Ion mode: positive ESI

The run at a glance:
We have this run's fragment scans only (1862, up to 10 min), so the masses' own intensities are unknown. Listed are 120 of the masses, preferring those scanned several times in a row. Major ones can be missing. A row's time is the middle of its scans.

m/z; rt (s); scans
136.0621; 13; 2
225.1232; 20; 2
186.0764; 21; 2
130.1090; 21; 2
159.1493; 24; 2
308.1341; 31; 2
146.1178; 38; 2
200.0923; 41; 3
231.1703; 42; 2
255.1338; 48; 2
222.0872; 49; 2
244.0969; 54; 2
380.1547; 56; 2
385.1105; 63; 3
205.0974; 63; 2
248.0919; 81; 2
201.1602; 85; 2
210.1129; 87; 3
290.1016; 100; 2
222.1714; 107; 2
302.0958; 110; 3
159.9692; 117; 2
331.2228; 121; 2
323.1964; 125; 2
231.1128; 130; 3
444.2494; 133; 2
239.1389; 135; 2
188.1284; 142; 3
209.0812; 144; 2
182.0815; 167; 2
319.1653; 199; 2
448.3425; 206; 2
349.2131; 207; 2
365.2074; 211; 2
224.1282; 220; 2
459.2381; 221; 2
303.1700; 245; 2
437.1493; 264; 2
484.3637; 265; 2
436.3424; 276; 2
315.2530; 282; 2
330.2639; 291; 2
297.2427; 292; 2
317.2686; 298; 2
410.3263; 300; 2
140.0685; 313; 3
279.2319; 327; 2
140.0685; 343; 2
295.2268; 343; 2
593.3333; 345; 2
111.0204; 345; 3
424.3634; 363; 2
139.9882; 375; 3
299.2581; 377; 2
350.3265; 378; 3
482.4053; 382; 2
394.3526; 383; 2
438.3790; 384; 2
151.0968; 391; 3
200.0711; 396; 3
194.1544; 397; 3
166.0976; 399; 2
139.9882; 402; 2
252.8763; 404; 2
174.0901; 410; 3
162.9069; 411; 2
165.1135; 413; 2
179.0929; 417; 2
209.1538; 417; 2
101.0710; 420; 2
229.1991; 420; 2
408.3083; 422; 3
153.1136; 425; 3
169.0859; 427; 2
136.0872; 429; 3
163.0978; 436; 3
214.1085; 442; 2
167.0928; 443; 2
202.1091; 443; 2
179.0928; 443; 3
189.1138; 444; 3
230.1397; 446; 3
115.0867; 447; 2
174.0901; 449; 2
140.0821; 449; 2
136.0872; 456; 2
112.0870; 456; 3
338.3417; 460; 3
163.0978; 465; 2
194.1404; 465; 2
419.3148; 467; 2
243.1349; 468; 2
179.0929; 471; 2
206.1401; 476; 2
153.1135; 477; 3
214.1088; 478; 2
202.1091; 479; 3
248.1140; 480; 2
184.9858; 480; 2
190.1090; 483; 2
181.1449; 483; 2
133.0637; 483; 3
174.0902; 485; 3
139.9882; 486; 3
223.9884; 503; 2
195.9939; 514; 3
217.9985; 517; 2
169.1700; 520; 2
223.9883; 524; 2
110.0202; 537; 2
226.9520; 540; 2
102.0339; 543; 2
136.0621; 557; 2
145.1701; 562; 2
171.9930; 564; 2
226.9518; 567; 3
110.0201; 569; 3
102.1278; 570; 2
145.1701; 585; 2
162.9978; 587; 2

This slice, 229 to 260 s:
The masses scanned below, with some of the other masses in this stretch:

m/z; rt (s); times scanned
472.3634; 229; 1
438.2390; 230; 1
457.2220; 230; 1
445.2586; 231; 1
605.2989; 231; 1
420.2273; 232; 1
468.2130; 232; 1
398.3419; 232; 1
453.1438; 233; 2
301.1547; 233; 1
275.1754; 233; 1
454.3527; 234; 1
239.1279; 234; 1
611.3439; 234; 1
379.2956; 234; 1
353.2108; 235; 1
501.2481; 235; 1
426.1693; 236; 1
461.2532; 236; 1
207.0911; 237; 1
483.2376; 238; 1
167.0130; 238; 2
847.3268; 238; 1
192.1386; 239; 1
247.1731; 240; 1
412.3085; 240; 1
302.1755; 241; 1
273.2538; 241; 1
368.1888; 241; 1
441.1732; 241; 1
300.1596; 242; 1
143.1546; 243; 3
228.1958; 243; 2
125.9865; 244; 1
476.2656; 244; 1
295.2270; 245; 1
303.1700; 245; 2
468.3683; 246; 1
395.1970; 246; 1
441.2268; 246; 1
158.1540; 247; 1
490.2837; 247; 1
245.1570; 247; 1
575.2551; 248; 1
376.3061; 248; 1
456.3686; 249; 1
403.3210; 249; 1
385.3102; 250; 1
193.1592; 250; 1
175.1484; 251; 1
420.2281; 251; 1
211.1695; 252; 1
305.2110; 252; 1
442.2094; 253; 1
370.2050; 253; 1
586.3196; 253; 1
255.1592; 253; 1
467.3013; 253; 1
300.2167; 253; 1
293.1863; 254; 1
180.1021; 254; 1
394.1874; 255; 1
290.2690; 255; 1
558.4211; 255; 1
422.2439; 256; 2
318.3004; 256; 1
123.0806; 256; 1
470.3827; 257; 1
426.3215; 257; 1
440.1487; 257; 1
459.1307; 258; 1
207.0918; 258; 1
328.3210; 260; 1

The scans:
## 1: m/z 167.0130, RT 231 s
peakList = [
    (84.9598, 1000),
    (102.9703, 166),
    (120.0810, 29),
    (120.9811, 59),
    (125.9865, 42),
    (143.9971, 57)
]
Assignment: Reads as inorganic or metal-containing ion. (p = 0.80)

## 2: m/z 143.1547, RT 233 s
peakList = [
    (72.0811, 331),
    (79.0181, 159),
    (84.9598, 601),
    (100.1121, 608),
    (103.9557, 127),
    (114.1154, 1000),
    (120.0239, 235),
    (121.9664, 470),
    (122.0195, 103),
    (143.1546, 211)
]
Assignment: Likely formula C8H18N2 ([M+H]+, ion C8H19N2+). (p = 0.73).
Annotated peaks:
  72.0811 = C4H10N+ loss of C4H9N
  100.1121 = C6H14N+ loss of C2H5N
  143.1546 = precursor

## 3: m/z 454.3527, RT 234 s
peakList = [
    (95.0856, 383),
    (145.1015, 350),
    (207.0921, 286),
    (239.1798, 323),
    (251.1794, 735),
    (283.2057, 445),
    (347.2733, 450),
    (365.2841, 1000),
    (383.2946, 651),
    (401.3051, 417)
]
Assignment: Likely formula C26H44O5 ([M+NH4]+, ion C26H48NO5+). (p = 0.89). Class: Steroids and steroid derivatives.
Annotated peaks:
  95.0856 = C7H11+
  145.1015 = C11H13+
  239.1798 = C18H23+
  365.2841 = C26H37O+
  383.2946 = C26H39O2+
  401.3051 = C26H41O3+ loss of 2 H2O + NH3

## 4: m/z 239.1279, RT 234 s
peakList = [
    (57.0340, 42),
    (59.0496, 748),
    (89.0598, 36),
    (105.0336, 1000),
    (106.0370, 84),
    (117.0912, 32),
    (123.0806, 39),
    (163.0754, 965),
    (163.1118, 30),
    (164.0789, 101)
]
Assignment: Likely formula C13H18O4 ([M+H]+, ion C13H19O4+). (p = 0.98).
Annotated peaks:
  57.0340 = C3H5O+
  59.0496 = C3H7O+
  105.0336 = C7H5O+
  163.0754 = C10H11O2+ loss of C3H8O2
Candidates for C13H18O4 [M+H]+, with the chance of each:
  2-[2-(2-methoxyethoxy)ethoxy]-1-phenylethanone, COCCOCCOCC(=O)c1ccccc1 (0.14)
  1-(2-hydroxypropoxy)propan-2-yl benzoate, CC(O)COCC(C)OC(=O)c1ccccc1 (0.09)
  something else (0.77)

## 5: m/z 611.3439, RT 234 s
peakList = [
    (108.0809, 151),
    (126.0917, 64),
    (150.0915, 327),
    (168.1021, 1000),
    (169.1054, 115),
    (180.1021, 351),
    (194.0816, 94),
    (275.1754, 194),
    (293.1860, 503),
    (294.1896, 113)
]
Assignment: Best ion formula, uncertain: C33H47N4O7+. (p = 0.85).
Annotated peaks:
  108.0809 = C7H10N+
  126.0917 = C7H12NO+
  150.0915 = C9H12NO+
  168.1021 = C9H14NO2+
  180.1021 = C10H14NO2+
  194.0816 = C10H12NO3+
  275.1754 = C16H23N2O2+
  293.1860 = C16H25N2O3+

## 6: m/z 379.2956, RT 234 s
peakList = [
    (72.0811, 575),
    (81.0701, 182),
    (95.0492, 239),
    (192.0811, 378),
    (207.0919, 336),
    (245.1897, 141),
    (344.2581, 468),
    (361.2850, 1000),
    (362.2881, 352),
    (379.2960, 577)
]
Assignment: Best ion formula, uncertain: C22H39N2O3+. (p = 0.80).
Annotated peaks:
  72.0811 = C4H10N+
  81.0701 = C6H9+
  95.0492 = C6H7O+
  245.1897 = C17H25O+
  344.2581 = C22H34NO2+ loss of H2O + NH3
  361.2850 = C22H37N2O2+ loss of H2O
  379.2960 = precursor

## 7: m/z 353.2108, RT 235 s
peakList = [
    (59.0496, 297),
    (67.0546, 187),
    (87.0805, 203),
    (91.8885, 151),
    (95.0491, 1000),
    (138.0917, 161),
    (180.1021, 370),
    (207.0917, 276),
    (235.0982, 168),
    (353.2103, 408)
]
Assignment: Best ion formula, uncertain: C23H29O3+. (p = 0.55).
Annotated peaks:
  59.0496 = C3H7O+
  67.0546 = C5H7+
  87.0805 = C5H11O+
  95.0491 = C6H7O+
  353.2103 = precursor

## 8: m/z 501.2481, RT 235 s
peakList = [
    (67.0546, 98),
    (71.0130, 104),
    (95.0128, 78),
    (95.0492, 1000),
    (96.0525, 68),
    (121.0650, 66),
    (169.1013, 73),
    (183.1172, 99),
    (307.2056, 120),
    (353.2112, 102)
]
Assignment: Composition C28H37O8+; not identified further. (p = 0.93).
Annotated peaks:
  67.0546 = C5H7+
  71.0130 = C3H3O2+
  95.0128 = C5H3O2+
  95.0492 = C6H7O+
  121.0650 = C8H9O+
  169.1013 = C13H13+
  183.1172 = C14H15+
  307.2056 = C22H27O+
  353.2112 = C23H29O3+

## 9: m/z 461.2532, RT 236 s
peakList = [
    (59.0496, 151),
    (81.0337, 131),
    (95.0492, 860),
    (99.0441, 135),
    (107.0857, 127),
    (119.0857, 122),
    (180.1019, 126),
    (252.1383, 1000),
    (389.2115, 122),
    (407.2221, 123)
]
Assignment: Likely formula C26H36O7 ([M+H]+, ion C26H37O7+). (p = 0.88).
Annotated peaks:
  59.0496 = C3H7O+
  81.0337 = C5H5O+
  95.0492 = C6H7O+
  99.0441 = C5H7O2+
  107.0857 = C8H11+
  119.0857 = C9H11+
  389.2115 = C26H29O3+
  407.2221 = C26H31O4+ loss of 3 H2O

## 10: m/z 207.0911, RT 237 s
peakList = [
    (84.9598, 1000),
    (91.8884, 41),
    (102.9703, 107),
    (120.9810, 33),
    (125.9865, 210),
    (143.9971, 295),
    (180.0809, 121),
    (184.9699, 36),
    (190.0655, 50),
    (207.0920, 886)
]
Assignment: Best ion formula, uncertain: C14H11N2+. Possibly formed in the source. Some main peaks are unassigned, so the spectrum may be mixed.

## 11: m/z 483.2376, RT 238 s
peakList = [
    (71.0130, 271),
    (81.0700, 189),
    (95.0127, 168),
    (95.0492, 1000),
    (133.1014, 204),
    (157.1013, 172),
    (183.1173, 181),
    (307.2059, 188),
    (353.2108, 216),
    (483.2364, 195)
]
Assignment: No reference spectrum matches. No confident formula. Precursor loses C6H8O6 to 307.2059. Low-mass fragments fit 157.1013 C12H13+, 133.1014 C10H13+, 95.0492 C6H7O+, 95.0127 C5H3O2+, 81.0700 C6H9+, 71.0130 C3H3O2+.

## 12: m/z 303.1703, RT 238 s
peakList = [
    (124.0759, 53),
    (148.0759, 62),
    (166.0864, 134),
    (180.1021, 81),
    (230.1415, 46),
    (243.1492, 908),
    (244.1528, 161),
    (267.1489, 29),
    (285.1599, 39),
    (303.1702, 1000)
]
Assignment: Composition C17H23N2O3+; not identified further. (p = 0.99).
Annotated peaks:
  124.0759 = C7H10NO+
  148.0759 = C9H10NO+
  166.0864 = C9H12NO2+
  180.1021 = C10H14NO2+
  243.1492 = C15H19N2O+ loss of C2H4O2
  285.1599 = C17H21N2O2+ loss of H2O
  303.1702 = precursor

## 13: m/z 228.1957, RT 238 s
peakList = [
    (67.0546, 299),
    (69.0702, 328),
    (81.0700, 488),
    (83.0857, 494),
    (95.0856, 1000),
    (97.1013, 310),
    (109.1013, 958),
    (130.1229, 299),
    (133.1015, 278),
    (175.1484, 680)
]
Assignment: Composition C13H26NO2+; not identified further. (p = 1.00). Class: Fatty Acyls.
Annotated peaks:
  67.0546 = C5H7+
  69.0702 = C5H9+
  81.0700 = C6H9+
  83.0857 = C6H11+
  95.0856 = C7H11+
  97.1013 = C7H13+
  109.1013 = C8H13+
  130.1229 = C7H16NO+ loss of C6H10O
  133.1015 = C10H13+
  175.1484 = C13H19+ loss of 2 H2O + NH3

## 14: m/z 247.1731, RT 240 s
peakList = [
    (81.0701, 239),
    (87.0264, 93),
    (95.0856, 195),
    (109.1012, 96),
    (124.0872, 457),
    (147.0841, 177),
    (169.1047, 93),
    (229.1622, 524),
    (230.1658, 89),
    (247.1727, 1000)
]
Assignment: Possibly a dimer of the ion at 124.0872. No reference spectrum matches. No confident formula. Precursor loses H2O to 229.1622.

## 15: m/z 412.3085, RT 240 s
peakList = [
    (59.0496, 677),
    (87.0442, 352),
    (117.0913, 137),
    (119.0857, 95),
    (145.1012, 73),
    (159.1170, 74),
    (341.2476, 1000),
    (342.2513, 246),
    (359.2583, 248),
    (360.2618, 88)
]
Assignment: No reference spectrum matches. No confident formula. Low-mass fragments fit 159.1170 C12H15+, 145.1012 C11H13+, 119.0857 C9H11+, 117.0913 C6H13O2+, 87.0442 C4H7O2+, 59.0496 C3H7O+.

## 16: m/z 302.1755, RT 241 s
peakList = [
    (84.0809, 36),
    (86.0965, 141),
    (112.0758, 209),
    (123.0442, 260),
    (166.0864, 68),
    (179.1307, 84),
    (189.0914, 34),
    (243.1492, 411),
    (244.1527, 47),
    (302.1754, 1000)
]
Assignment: Likely formula C18H23NO3 ([M+H]+, ion C18H24NO3+). (p = 0.85).
Annotated peaks:
  84.0809 = C5H10N+
  86.0965 = C5H12N+
  112.0758 = C6H10NO+
  123.0442 = C7H7O2+
  166.0864 = C9H12NO2+
  179.1307 = C11H17NO+•
  189.0914 = C12H13O2+
  302.1754 = precursor
Candidates for C18H23NO3 [M+H]+, with the chance of each:
  O=C(C=CC=CCCc1ccc(O)c(O)c1)N1CCCCC1 (in silico) (0.17)
  something else (0.83)

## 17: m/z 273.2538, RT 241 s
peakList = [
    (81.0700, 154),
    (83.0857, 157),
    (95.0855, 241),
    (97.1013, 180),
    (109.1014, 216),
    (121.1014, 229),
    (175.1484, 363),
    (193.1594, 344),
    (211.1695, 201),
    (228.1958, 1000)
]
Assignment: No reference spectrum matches. Ranked ion formulas (unconfirmed): C15H33N2O2+ 0.19. Precursor loses C2H7N to 228.1958. Low-mass fragments fit 109.1014 C8H13+, 97.1013 C7H13+, 95.0855 C7H11+, 83.0857 C6H11+, 81.0700 C6H9+.

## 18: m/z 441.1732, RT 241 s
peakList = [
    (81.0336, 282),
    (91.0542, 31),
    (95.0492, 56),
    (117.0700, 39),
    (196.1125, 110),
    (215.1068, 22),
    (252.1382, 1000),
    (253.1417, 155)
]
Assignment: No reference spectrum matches. No confident formula. Low-mass fragments fit 95.0492 C6H7O+, 81.0336 C5H5O+.

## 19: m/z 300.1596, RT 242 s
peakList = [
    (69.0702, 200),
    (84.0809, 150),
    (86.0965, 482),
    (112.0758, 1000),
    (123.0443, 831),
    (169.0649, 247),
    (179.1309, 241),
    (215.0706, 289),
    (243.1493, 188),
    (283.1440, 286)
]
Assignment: [M+H]+ of C18H21NO3; best candidate, uncertain: O=C(C=CC=CC=Cc1ccc(O)c(O)c1)N1CCCCC1. (p = 0.51).
Annotated peaks:
  69.0702 = C5H9+
  84.0809 = C5H10N+
  86.0965 = C5H12N+
  112.0758 = C6H10NO+
  123.0443 = C7H7O2+
  169.0649 = C12H9O+
  179.1309 = C11H17NO+•
  215.0706 = C13H11O3+ loss of C5H11N
Candidates for C18H21NO3 [M+H]+, with the chance of each:
  O=C(C=CC=CC=Cc1ccc(O)c(O)c1)N1CCCCC1 (0.51)
  something else (0.49)

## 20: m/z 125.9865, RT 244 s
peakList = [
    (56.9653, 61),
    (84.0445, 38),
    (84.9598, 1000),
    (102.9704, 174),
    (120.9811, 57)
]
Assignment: Likely calcium adduct ion: CaC3H4NO2+. (p = 0.65)

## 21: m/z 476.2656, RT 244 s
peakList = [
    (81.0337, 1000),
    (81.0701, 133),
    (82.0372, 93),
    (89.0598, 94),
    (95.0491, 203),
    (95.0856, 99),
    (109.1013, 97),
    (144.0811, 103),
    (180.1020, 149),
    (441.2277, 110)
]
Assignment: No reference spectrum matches. Ranked ion formulas (unconfirmed): C26H38NO7+ 0.23. Precursor loses H2O + NH3 to 441.2277. Low-mass fragments fit 144.0811 C10H10N+, 109.1013 C8H13+, 95.0856 C7H11+, 95.0491 C6H7O+, 89.0598 C4H9O2+, 81.0701 C6H9+, 81.0337 C5H5O+.

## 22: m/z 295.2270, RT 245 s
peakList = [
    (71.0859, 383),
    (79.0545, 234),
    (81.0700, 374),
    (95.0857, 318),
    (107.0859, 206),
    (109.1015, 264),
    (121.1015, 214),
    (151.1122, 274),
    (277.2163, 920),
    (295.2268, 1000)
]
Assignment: Composition C18H31O3+; not identified further. (p = 1.00).
Annotated peaks:
  71.0859 = C5H11+
  79.0545 = C6H7+
  81.0700 = C6H9+
  95.0857 = C7H11+
  107.0859 = C8H11+
  109.1015 = C8H13+
  121.1015 = C9H13+
  151.1122 = C10H15O+
  277.2163 = C18H29O2+ loss of H2O
  295.2268 = precursor

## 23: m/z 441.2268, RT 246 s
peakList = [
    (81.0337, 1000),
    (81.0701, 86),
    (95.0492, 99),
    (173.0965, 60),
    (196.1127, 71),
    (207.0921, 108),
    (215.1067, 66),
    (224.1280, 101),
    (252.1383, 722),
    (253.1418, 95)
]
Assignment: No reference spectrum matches. No confident formula. Low-mass fragments fit 95.0492 C6H7O+, 81.0701 C6H9+, 81.0337 C5H5O+.

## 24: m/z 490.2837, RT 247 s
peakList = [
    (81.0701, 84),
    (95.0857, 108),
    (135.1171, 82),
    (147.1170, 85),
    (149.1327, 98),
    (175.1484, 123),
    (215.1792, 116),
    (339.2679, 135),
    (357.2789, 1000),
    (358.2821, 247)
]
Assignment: Composition C24H44NO7S+; not identified further.

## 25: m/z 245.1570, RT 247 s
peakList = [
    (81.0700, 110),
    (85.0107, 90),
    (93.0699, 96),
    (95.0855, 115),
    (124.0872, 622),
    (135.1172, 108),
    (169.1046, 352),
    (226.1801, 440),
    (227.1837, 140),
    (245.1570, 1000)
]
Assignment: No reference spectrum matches. No confident formula. Low-mass fragments fit 95.0855 C7H11+, 81.0700 C6H9+.

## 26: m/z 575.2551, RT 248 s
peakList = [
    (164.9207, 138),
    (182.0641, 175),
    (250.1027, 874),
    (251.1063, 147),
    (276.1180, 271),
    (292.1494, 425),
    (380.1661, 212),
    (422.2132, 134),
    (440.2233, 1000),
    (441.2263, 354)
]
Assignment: [M+H]+ of C33H35FN2O6; best candidate, uncertain: para-Hydroxyatorvastatin, CC(C)c1c(C(=O)Nc2ccc(O)cc2)c(-c2ccccc2)c(-c2ccc(F)cc2)n1CCC(O)CC(O)CC(=O)O. (p = 0.55). Class: Pyrroles.
Annotated peaks:
  250.1027 = C17H13FN+
  276.1180 = C19H15FN+
  292.1494 = C20H19FN+
  380.1661 = C23H23FNO3+
Candidates for C33H35FN2O6 [M+H]+, with the chance of each:
  para-Hydroxyatorvastatin, CC(C)c1c(C(=O)Nc2ccc(O)cc2)c(-c2ccccc2)c(-c2ccc(F)cc2)n1CCC(O)CC(O)CC(=O)O (0.55)
  ortho-Hydroxyatorvastatin, CC(C)c1c(C(=O)Nc2ccccc2O)c(-c2ccccc2)c(-c2ccc(F)cc2)n1CCC(O)CC(O)CC(=O)O (0.12)
  something else (0.33)

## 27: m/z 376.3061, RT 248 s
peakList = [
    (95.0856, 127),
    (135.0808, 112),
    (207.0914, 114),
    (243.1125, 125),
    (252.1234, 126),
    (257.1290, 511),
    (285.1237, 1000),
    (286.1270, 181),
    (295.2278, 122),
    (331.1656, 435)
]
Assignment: Best ion formula, uncertain: C20H42NO5+. Another ion of the same compound would help confirm this. Some main peaks are unassigned, so the spectrum may be mixed.

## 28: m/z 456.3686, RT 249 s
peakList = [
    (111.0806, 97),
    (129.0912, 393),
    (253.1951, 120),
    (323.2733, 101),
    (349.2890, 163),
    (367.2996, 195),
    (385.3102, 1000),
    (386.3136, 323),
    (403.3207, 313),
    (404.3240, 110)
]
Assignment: [M+NH4]+ of C26H46O5; a weak lead is CC(O)C(O)CCC(C)C1CCC2C3C(O)CC4CC(O)CCC4(C)C3CC(O)C12C or something close to it. (p = 0.52).
Annotated peaks:
  111.0806 = C7H11O+
  129.0912 = C7H13O2+
  323.2733 = C24H35+
  367.2996 = C26H39O+
  385.3102 = C26H41O2+
  403.3207 = C26H43O3+ loss of 2 H2O + NH3
Candidates for C26H46O5 [M+NH4]+, with the chance of each:
  CC(O)C(O)CCC(C)C1CCC2C3C(O)CC4CC(O)CCC4(C)C3CC(O)C12C (0.22)
  CC(CCC(O)CCO)C1CCC2C3C(O)CC4CC(O)CCC4(C)C3CC(O)C12C (0.13)
  something else (0.65)

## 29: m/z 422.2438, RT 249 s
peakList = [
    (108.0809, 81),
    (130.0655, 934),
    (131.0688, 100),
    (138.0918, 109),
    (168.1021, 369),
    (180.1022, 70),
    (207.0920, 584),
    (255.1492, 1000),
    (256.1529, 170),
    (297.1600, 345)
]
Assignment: Likely formula C25H31N3O3 ([M+H]+, ion C25H32N3O3+). A better scan would help confirm this. (p = 0.81).
Annotated peaks:
  108.0809 = C7H10N+
  130.0655 = C9H8N+
  138.0918 = C8H12NO+
  168.1021 = C9H14NO2+
  180.1022 = C10H14NO2+
  207.0920 = C14H11N2+
  255.1492 = C16H19N2O+
  297.1600 = C18H21N2O2+

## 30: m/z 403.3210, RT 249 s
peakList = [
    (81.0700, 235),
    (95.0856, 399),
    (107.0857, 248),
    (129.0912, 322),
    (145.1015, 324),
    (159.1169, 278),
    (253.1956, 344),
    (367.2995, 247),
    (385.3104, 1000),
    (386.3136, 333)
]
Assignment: Comes out with scan 28, and together they fit one molecule, C26H46O5, as [M+NH4]+ there and [M+H-2H2O]+ here. The ion is then C26H43O3+.
Annotated peaks:
  81.0700 = C6H9+
  95.0856 = C7H11+
  107.0857 = C8H11+
  129.0912 = C7H13O2+
  145.1015 = C11H13+
  159.1169 = C12H15+
  367.2995 = C26H39O+ loss of 2 H2O
  385.3104 = C26H41O2+ loss of H2O

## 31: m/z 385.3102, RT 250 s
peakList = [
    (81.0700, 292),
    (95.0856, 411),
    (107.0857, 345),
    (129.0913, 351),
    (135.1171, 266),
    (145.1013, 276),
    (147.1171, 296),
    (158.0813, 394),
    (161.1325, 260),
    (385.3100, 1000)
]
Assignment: Composition C26H41O2+; not identified further. (p = 0.99). Class: Steroids and steroid derivatives.
Annotated peaks:
  81.0700 = C6H9+
  95.0856 = C7H11+
  107.0857 = C8H11+
  129.0913 = C7H13O2+
  135.1171 = C10H15+
  145.1013 = C11H13+
  147.1171 = C11H15+
  161.1325 = C12H17+
  385.3100 = precursor

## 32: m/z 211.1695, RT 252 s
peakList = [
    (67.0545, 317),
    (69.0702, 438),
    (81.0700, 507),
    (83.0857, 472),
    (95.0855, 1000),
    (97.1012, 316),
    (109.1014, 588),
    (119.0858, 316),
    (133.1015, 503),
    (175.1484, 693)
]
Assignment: Probably FA 13:1;O, C13H24O3, as [M+H-H2O]+. (p = 0.73).
Annotated peaks:
  67.0545 = C5H7+
  69.0702 = C5H9+
  81.0700 = C6H9+
  83.0857 = C6H11+
  95.0855 = C7H11+
  97.1012 = C7H13+
  109.1014 = C8H13+
  133.1015 = C10H13+
  175.1484 = C13H19+ loss of 2 H2O

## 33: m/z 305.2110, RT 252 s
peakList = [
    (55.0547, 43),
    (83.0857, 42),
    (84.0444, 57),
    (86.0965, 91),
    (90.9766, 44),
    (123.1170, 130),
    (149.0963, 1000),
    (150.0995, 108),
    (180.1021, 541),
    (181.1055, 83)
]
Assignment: Likely formula C19H28O3 ([M+H]+, ion C19H29O3+). (p = 0.93).
Annotated peaks:
  55.0547 = C4H7+
  83.0857 = C6H11+
  123.1170 = C9H15+
  149.0963 = C10H13O+
Candidates for C19H28O3 [M+H]+, with the chance of each:
  Cc1cc(C)c2c(c1C)OC(C)(CCCC(C)C(=O)O)CC2 (in silico) (0.15)
  something else (0.85)

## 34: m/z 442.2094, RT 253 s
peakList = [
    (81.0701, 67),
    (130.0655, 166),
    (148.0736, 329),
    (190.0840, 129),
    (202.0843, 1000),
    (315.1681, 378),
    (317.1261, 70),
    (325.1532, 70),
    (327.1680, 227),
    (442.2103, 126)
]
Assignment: Likely formula C25H29N3O3 ([M+Na]+, ion C25H29N3NaO3+). A better scan would help confirm this. (p = 0.74).
Annotated peaks:
  81.0701 = C6H9+
  130.0655 = C9H8N+
  148.0736 = C7H11NNaO+
  190.0840 = C9H13NNaO2+
  202.0843 = C10H13NNaO2+
  315.1681 = C16H24N2NaO3+
  317.1261 = C18H18N2NaO2+
  325.1532 = C17H22N2NaO3+
  327.1680 = C17H24N2NaO3+
  442.2103 = precursor

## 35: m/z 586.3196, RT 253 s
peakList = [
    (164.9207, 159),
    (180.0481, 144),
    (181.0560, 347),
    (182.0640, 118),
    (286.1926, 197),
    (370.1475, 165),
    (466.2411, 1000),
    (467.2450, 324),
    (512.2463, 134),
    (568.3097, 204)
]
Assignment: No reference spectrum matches. No confident formula. Precursor loses H2O to 568.3097.

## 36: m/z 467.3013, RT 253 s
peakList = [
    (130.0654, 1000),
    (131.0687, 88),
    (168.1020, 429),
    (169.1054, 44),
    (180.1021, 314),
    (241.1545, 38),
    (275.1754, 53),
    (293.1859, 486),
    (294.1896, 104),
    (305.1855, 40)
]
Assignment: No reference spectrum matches. Ranked ion formulas (unconfirmed): C27H39N4O3+ 0.25. Low-mass fragments fit 168.1020 C9H14NO2+, 130.0654 C9H8N+. Often a marker: 130.0654 (indole methylene); isomers are possible.

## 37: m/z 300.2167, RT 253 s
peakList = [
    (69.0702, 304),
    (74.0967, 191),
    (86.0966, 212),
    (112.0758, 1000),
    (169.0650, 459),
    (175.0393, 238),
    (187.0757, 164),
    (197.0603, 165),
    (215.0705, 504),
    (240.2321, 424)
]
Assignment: Best ion formula, uncertain: C16H30NO4+. (p = 0.74).
Annotated peaks:
  69.0702 = C5H9+

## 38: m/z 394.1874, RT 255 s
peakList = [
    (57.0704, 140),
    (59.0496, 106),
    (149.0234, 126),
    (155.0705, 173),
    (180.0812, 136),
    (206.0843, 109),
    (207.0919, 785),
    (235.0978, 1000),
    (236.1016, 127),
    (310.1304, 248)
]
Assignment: Likely formula C21H23N5O3 ([M+H]+, ion C21H24N5O3+). (p = 0.94).
Annotated peaks:
  57.0704 = C4H9+
  59.0496 = C3H7O+
  149.0234 = C8H5O3+
  155.0705 = C8H11O3+
  180.0812 = C13H10N+
  206.0843 = C14H10N2+•
  207.0919 = C14H11N2+
  235.0978 = C14H11N4+
  310.1304 = C16H16N5O2+ loss of C5H8O
Candidates for C21H23N5O3 [M+H]+, with the chance of each:
  CCCCC(=O)N(CC(=O)O)Cc1ccc(-c2ccccc2-c2nn[nH]n2)cc1 (0.49)
  CCCCC(=O)OCC(=O)NCc1ccc(-c2ccccc2-c2nn[nH]n2)cc1 (0.04)
  something else (0.47)

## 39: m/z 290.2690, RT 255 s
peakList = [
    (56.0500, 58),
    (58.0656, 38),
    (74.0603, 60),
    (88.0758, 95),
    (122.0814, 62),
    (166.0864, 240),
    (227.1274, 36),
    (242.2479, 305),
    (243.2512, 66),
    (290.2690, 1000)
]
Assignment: Composition C16H36NO3+; not identified further. A better scan would help confirm this. (p = 0.93).
Annotated peaks:
  56.0500 = C3H6N+
  58.0656 = C3H8N+
  74.0603 = C3H8NO+
  88.0758 = C4H10NO+
  122.0814 = C4H12NO3+
  242.2479 = C15H32NO+ loss of CH4O2
  290.2690 = precursor

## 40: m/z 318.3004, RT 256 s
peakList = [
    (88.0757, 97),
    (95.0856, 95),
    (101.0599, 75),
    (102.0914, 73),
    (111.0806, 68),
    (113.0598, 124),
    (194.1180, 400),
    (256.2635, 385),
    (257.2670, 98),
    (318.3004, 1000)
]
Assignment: Best ion formula, uncertain: C18H40NO3+. (p = 0.66).
Annotated peaks:
  88.0757 = C4H10NO+
  95.0856 = C7H11+
  101.0599 = C5H9O2+
  102.0914 = C5H12NO+
  111.0806 = C7H11O+
  113.0598 = C6H9O2+
  256.2635 = C16H34NO+ loss of C2H6O2
  318.3004 = precursor

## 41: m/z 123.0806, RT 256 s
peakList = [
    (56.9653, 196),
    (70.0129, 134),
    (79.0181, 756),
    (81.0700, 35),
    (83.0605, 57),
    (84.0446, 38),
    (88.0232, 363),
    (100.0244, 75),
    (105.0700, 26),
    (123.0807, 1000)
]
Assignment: Likely formula C8H10O ([M+H]+, ion C8H11O+). (p = 0.99).
Annotated peaks:
  79.0181 = C5H3O+ loss of C3H8
  81.0700 = C6H9+ loss of C2H2O
  123.0807 = precursor

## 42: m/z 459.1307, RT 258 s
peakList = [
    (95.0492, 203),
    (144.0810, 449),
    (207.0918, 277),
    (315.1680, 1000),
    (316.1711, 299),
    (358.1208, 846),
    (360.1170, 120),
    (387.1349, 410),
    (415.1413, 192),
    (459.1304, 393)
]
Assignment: Composition C22H21ClN6NaO2+; not identified further. (p = 1.00).
Annotated peaks:
  95.0492 = C6H7O+
  144.0810 = C10H10N+
  387.1349 = C21H21ClN4Na+ loss of CN2O2
  415.1413 = C21H21ClN6Na+ loss of CO2
  459.1304 = precursor

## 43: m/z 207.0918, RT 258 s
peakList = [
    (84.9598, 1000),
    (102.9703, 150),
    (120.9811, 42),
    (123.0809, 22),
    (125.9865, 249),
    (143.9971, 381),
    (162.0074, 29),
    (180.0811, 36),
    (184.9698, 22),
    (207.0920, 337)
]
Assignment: Likely calcium adduct ion: CaC8H15N4+. (p = 0.71)

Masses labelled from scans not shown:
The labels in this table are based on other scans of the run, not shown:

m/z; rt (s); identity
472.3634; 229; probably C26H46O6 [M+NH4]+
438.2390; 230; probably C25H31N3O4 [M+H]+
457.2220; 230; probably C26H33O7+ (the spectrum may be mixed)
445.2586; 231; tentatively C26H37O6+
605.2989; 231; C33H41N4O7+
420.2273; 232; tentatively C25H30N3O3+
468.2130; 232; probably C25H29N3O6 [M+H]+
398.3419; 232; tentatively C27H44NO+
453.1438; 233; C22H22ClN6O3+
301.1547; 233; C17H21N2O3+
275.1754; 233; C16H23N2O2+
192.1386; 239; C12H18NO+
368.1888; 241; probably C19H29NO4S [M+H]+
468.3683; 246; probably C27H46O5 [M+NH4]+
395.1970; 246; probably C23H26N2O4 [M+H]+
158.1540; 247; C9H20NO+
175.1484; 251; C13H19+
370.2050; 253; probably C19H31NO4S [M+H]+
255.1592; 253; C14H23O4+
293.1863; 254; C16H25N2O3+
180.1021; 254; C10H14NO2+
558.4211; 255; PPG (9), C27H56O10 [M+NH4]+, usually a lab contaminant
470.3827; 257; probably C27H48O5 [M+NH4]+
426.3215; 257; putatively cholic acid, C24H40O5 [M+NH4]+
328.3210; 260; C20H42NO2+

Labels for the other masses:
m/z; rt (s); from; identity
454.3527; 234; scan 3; probably C26H44O5 [M+NH4]+
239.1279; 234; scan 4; probably C13H18O4 [M+H]+
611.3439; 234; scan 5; tentatively C33H47N4O7+
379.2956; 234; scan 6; tentatively C22H39N2O3+
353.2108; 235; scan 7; tentatively C23H29O3+
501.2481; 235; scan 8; C28H37O8+
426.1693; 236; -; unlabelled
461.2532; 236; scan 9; probably C26H36O7 [M+H]+
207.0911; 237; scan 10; tentatively C14H11N2+ (the spectrum may be mixed)
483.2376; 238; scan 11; unlabelled
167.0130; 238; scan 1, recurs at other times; probably an inorganic or metal-containing ion (perhaps background, or a peak's tail)
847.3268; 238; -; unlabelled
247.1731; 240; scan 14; unlabelled
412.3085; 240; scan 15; unlabelled
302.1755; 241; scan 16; probably C18H23NO3 [M+H]+
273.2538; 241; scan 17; unlabelled
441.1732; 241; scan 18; unlabelled
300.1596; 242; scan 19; tentatively O=C(C=CC=CC=Cc1ccc(O)c(O)c1)N1CCCCC1, C18H21NO3 [M+H]+
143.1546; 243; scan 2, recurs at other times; probably C8H18N2 [M+H]+ (perhaps background, or a peak's tail)
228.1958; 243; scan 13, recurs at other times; C13H26NO2+ (perhaps background, or a peak's tail)
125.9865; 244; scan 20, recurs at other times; probably a calcium adduct ion (perhaps background, or a peak's tail)
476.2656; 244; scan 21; unlabelled
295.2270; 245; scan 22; C18H31O3+
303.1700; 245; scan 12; C17H23N2O3+
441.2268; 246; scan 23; unlabelled
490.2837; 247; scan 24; probably C24H44NO7S+
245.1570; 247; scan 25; unlabelled
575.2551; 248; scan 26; tentatively para-Hydroxyatorvastatin, C33H35FN2O6 [M+H]+
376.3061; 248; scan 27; tentatively C20H42NO5+ (the spectrum may be mixed)
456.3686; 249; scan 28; tentatively CC(O)C(O)CCC(C)C1CCC2C3C(O)CC4CC(O)CCC4(C)C3CC(O)C12C or an isomer, C26H46O5 [M+NH4]+
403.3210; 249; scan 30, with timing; probably [M+H-2H2O]+ of the molecule that gives 456.3686 (C26H46O5)
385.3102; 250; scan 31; C26H41O2+
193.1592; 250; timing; probably [M+H-2H2O]+ of the molecule that gives 211.1695 (likely FA 13:1;O)
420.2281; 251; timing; probably [M+H]+ of the molecule that gives 442.2094 (C25H29N3O3)
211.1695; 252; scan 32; likely FA 13:1;O, C13H24O3 [M+H-H2O]+
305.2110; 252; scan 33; probably C19H28O3 [M+H]+
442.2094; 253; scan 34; probably C25H29N3O3 [M+Na]+
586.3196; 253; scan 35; unlabelled
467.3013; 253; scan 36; unlabelled
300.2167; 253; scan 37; tentatively C16H30NO4+
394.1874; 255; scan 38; probably C21H23N5O3 [M+H]+
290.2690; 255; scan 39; probably C16H36NO3+
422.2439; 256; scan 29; probably C25H31N3O3 [M+H]+
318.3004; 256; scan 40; tentatively C18H40NO3+
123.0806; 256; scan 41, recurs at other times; probably C8H10O [M+H]+ (perhaps background, or a peak's tail)
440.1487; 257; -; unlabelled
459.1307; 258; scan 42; C22H21ClN6NaO2+
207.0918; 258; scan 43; probably a calcium adduct ion

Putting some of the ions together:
- At 249 s, 2 masses probably come from one molecule, tentatively CC(O)C(O)CCC(C)C1CCC2C3C(O)CC4CC(O)CCC4(C)C3CC(O)C12C or an isomer (C26H46O5): 456.3686 [M+NH4]+ and 403.3210 [M+H-2H2O]+.
- At 252 s, 2 masses probably come from one molecule, likely FA 13:1;O (C13H24O3): 211.1695 [M+H-H2O]+ and 193.1592 [M+H-2H2O]+.
- At 253 s, 2 masses probably come from one molecule, C25H29N3O3: 442.2094 [M+Na]+ and 420.2281 [M+H]+.